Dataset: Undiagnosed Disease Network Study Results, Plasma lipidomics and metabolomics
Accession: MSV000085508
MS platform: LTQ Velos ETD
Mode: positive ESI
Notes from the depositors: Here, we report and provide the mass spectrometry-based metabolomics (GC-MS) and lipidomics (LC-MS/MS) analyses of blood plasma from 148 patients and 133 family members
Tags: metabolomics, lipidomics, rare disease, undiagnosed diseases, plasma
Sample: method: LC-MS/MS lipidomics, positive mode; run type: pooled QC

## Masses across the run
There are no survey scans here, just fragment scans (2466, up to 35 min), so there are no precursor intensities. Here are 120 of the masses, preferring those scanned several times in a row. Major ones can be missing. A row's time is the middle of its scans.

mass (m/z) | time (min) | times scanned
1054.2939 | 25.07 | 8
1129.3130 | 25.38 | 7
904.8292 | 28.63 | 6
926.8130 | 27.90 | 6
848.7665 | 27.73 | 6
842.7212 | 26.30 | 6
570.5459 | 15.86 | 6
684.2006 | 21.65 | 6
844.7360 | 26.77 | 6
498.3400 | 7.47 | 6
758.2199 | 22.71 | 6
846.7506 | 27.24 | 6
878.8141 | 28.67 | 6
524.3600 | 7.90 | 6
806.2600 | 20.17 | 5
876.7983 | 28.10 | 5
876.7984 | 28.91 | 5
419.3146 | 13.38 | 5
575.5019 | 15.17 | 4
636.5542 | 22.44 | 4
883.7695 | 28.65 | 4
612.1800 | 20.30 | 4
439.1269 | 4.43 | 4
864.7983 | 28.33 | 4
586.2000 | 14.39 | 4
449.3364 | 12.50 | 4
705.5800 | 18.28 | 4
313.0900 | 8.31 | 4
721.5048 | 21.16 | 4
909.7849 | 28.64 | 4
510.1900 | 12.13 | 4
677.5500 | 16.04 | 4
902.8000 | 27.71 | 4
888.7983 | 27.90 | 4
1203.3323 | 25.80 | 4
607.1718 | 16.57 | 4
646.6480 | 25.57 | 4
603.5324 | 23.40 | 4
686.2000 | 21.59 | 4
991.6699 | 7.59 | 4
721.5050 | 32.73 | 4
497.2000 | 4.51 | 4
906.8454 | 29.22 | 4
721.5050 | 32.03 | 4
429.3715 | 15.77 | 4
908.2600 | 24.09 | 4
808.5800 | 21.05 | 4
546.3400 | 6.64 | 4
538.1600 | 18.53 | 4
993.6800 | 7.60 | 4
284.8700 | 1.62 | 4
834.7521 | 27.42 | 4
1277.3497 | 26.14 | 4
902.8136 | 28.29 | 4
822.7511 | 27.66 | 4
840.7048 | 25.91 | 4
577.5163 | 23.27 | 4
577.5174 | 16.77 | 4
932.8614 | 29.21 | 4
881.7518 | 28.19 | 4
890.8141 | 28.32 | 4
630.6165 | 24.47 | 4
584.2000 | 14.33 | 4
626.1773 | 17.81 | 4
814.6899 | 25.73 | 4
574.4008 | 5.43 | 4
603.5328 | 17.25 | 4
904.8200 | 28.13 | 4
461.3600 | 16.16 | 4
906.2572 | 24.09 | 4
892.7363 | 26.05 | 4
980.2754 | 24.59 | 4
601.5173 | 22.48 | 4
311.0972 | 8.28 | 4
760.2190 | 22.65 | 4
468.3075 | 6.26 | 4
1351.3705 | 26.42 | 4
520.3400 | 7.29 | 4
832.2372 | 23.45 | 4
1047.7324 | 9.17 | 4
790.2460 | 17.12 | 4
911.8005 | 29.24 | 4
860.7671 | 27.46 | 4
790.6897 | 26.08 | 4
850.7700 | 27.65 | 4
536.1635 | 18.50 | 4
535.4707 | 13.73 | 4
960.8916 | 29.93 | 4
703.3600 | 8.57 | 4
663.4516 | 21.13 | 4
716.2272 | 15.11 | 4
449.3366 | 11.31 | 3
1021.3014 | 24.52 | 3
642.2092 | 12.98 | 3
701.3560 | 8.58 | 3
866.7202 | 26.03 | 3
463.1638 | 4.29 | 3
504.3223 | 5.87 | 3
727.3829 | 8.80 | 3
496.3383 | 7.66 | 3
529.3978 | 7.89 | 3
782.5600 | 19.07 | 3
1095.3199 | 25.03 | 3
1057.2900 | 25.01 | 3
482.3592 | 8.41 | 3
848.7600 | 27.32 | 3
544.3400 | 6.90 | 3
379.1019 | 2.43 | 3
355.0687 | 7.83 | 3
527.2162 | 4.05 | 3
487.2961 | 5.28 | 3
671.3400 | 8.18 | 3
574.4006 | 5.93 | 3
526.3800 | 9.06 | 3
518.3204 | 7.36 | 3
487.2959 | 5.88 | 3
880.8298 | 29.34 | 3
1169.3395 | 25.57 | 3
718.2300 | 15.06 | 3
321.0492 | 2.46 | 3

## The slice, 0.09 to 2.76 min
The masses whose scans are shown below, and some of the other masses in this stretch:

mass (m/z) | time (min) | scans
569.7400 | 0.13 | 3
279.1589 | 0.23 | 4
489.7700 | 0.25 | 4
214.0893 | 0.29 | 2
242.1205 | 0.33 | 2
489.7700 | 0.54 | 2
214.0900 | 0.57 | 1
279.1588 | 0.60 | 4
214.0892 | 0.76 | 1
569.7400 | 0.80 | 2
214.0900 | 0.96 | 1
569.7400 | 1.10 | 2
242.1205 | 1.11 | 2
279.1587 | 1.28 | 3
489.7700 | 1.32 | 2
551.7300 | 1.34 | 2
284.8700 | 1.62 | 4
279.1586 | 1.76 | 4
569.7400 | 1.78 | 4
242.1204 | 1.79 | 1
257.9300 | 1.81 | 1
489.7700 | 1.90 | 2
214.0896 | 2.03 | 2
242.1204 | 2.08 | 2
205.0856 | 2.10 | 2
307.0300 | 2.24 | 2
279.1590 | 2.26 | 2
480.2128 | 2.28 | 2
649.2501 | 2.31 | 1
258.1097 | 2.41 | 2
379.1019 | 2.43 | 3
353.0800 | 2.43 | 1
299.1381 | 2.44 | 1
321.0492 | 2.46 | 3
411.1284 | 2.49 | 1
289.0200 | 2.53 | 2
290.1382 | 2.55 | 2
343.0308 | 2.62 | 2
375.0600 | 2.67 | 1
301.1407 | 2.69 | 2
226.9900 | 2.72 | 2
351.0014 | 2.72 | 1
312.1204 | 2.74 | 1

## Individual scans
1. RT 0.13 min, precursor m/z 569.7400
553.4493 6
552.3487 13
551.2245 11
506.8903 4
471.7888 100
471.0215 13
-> Reads as inorganic or metal-containing ion. A better scan would help confirm this. Confidence 0.78.

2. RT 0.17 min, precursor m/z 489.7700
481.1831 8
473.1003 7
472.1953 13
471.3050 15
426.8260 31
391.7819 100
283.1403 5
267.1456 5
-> Reads as inorganic or metal-containing ion. A better scan would help confirm this. Confidence 0.78.

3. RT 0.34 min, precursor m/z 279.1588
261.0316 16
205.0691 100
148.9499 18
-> The ion is C16H23O4+. A better scan would help confirm this. Some main peaks are unassigned, so the spectrum may be mixed.

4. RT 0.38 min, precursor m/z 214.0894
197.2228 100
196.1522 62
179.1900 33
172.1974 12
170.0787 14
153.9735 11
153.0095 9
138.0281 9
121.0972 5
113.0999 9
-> Best ion formula, uncertain: C10H16NO2S+. A better scan would help confirm this. Some main peaks are unassigned, so the spectrum may be mixed.

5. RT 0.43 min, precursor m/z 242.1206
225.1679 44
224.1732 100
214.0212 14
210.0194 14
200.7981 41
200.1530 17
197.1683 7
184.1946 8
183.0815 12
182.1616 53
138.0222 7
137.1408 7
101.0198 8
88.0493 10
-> Best ion formula, uncertain: C12H20NO2S+. A better scan would help confirm this. Some main peaks are unassigned, so the spectrum may be mixed.

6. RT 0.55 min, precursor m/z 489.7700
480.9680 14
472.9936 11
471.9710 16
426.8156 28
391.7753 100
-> Reads as inorganic or metal-containing ion. A better scan would help confirm this. Confidence 0.78.

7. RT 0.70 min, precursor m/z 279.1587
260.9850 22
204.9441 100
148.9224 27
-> Best ion formula, uncertain: C16H23O4+. A better scan would help confirm this. Some main peaks are unassigned, so the spectrum may be mixed.

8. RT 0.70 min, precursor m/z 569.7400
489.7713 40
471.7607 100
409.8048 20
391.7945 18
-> Reads as inorganic or metal-containing ion. Confidence 0.80.

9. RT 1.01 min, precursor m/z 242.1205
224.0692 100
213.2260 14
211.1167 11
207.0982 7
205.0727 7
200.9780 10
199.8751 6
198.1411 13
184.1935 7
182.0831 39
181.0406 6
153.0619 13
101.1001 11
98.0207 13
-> Best ion formula, uncertain: C12H20NO2S+. A better scan would help confirm this. Some main peaks are unassigned, so the spectrum may be mixed.

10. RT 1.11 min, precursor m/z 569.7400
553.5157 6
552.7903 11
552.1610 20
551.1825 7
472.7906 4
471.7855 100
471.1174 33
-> Reads as inorganic or metal-containing ion. A better scan would help confirm this. Confidence 0.78.

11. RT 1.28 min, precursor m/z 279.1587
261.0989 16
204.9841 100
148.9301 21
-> Best ion formula, uncertain: C16H23O4+. A better scan would help confirm this. Some main peaks are unassigned, so the spectrum may be mixed.

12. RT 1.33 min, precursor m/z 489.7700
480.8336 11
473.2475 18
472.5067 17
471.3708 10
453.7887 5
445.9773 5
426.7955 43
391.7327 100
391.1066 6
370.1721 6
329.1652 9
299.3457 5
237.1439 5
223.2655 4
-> Reads as inorganic or metal-containing ion. A better scan would help confirm this. Confidence 0.78.

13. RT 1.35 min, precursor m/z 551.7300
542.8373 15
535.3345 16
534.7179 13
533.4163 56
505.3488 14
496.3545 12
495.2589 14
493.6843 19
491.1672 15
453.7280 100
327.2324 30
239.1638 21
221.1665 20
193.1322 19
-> Reads as inorganic or metal-containing ion. A better scan would help confirm this. Confidence 0.78.

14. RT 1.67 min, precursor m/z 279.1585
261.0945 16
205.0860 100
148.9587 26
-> Best ion formula, uncertain: C16H23O4+. Confidence 0.83.
Annotated peaks: m/z 205.0860 C12H13O3+

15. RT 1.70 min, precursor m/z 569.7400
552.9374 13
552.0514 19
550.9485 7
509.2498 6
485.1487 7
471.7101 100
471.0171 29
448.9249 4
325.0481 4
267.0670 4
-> Reads as inorganic or metal-containing ion. A better scan would help confirm this. Confidence 0.78.

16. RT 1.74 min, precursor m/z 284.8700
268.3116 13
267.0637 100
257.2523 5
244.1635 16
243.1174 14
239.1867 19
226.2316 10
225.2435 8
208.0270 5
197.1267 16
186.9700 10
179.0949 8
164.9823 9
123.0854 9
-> Reads as inorganic or metal-containing ion. A better scan would help confirm this. Confidence 0.78.

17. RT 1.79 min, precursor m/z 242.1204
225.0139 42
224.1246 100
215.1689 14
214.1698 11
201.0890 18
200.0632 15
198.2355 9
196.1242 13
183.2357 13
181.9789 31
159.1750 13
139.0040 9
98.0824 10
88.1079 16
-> Best ion formula, uncertain: C12H20NO2S+. A better scan would help confirm this. Some main peaks are unassigned, so the spectrum may be mixed.

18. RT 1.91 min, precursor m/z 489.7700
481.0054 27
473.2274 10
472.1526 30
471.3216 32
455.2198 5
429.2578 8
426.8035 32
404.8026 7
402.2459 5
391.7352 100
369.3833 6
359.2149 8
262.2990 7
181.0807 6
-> Reads as inorganic or metal-containing ion. A better scan would help confirm this. Confidence 0.78.

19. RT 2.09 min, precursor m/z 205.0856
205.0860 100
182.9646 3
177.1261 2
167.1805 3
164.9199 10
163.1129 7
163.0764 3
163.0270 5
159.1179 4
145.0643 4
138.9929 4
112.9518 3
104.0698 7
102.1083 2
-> Best ion formula, uncertain: C12H13O3+. A better scan would help confirm this.

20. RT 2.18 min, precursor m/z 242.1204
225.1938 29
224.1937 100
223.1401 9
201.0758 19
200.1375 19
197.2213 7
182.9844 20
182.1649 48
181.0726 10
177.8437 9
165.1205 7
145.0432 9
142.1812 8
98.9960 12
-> Best ion formula, uncertain: C12H20NO2S+. A better scan would help confirm this. Some main peaks are unassigned, so the spectrum may be mixed.

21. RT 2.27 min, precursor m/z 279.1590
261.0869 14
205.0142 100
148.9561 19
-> Best ion formula, uncertain: C16H23O4+. A better scan would help confirm this. Some main peaks are unassigned, so the spectrum may be mixed.

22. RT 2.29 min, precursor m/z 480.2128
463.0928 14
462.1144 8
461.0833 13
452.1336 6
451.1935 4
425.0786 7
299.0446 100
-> The ion is C26H30N3O6+. A better scan would help confirm this.

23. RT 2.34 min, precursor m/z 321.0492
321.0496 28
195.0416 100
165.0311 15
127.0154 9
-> Ranked ion formulas (unconfirmed): C8H19O9P2+ 0.77; C14H15ClNaO5+ 0.14. Top candidate: [M+H]+ of C8H18O9P2. Under C8H19O9P2+: fragments: 195.0416 C6H12O5P+, 165.0311 C5H10O4P+, 127.0154 C2H8O4P+.

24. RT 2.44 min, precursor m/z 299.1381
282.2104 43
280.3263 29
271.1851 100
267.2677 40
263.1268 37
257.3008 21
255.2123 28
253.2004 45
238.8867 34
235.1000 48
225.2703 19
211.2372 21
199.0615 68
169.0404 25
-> Best ion formula, uncertain: C17H19N2O3+. A better scan would help confirm this.

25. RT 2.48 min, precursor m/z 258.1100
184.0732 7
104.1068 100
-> Low-mass fragments fit 104.1068 C5H14NO+. Often a marker: 104.1068 (choline); isomers are possible. Ranked ion formulas (unconfirmed): C8H21NO6P+ 0.17.

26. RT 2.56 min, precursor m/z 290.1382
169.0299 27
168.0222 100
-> The ion is C16H20NO4+. A better scan would help confirm this. Some main peaks are unassigned, so the spectrum may be mixed.

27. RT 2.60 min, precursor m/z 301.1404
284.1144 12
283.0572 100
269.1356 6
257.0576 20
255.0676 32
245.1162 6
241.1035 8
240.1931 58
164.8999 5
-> The ion is C16H22NaO4+. Another ion of the same compound would help confirm this. Some main peaks are unassigned, so the spectrum may be mixed.

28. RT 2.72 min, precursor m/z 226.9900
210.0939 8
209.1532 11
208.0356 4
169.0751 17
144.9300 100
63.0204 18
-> Reads as inorganic or metal-containing ion. A better scan would help confirm this. Confidence 0.78.

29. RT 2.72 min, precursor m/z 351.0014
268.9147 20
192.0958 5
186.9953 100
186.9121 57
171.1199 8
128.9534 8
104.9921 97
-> Probably not a sample metabolite as such: salt cluster ion, C8H12O8Na5+. Confidence 0.97.

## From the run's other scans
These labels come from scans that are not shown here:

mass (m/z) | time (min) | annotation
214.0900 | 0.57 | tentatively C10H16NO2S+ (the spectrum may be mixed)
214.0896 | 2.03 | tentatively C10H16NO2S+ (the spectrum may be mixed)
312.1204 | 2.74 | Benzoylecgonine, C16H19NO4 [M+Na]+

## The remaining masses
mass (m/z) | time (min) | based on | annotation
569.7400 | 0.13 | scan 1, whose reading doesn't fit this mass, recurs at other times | unassigned (perhaps background, or a peak's tail)
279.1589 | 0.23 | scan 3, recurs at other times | probably C16H23O4+ (the spectrum may be mixed) (perhaps background, or a peak's tail)
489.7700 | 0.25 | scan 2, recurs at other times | probably an inorganic or metal-containing ion (perhaps background, or a peak's tail)
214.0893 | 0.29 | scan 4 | tentatively C10H16NO2S+ (the spectrum may be mixed)
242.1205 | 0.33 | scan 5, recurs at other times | tentatively C12H20NO2S+ (the spectrum may be mixed) (perhaps background, or a peak's tail)
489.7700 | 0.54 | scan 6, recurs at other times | probably an inorganic or metal-containing ion (perhaps background, or a peak's tail)
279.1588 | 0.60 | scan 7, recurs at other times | tentatively C16H23O4+ (the spectrum may be mixed) (perhaps background, or a peak's tail)
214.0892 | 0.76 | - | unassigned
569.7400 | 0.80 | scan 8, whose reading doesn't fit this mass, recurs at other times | unassigned (perhaps background, or a peak's tail)
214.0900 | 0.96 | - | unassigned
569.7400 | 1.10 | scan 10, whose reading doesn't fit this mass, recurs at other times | unassigned (perhaps background, or a peak's tail)
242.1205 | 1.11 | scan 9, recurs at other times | tentatively C12H20NO2S+ (the spectrum may be mixed) (perhaps background, or a peak's tail)
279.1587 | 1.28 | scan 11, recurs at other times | tentatively C16H23O4+ (the spectrum may be mixed) (perhaps background, or a peak's tail)
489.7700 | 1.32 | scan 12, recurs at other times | probably an inorganic or metal-containing ion (perhaps background, or a peak's tail)
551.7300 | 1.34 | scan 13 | probably an inorganic or metal-containing ion
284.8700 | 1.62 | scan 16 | probably an inorganic or metal-containing ion
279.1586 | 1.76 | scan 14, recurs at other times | tentatively C16H23O4+ (perhaps background, or a peak's tail)
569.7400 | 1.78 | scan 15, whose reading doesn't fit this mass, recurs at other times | unassigned (perhaps background, or a peak's tail)
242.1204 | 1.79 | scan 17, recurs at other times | tentatively C12H20NO2S+ (the spectrum may be mixed) (perhaps background, or a peak's tail)
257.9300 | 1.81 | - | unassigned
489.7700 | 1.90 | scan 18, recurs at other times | probably an inorganic or metal-containing ion (perhaps background, or a peak's tail)
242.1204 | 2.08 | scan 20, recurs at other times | tentatively C12H20NO2S+ (the spectrum may be mixed) (perhaps background, or a peak's tail)
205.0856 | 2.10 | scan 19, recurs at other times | tentatively C12H13O3+ (perhaps background, or a peak's tail)
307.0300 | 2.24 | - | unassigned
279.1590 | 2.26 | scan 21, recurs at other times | tentatively C16H23O4+ (the spectrum may be mixed) (perhaps background, or a peak's tail)
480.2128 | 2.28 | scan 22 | probably C26H30N3O6+
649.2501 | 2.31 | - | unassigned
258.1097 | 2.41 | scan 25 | unassigned
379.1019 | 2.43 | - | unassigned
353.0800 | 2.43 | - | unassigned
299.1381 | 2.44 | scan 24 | tentatively C17H19N2O3+
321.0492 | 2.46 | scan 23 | unassigned
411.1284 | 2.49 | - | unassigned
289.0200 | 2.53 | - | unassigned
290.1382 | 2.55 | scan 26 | probably C16H20NO4+ (the spectrum may be mixed)
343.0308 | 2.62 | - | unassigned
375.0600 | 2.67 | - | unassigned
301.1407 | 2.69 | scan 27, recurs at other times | probably C16H22NaO4+ (the spectrum may be mixed) (perhaps background, or a peak's tail)
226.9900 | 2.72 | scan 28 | probably an inorganic or metal-containing ion
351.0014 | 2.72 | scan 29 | probably a salt cluster ion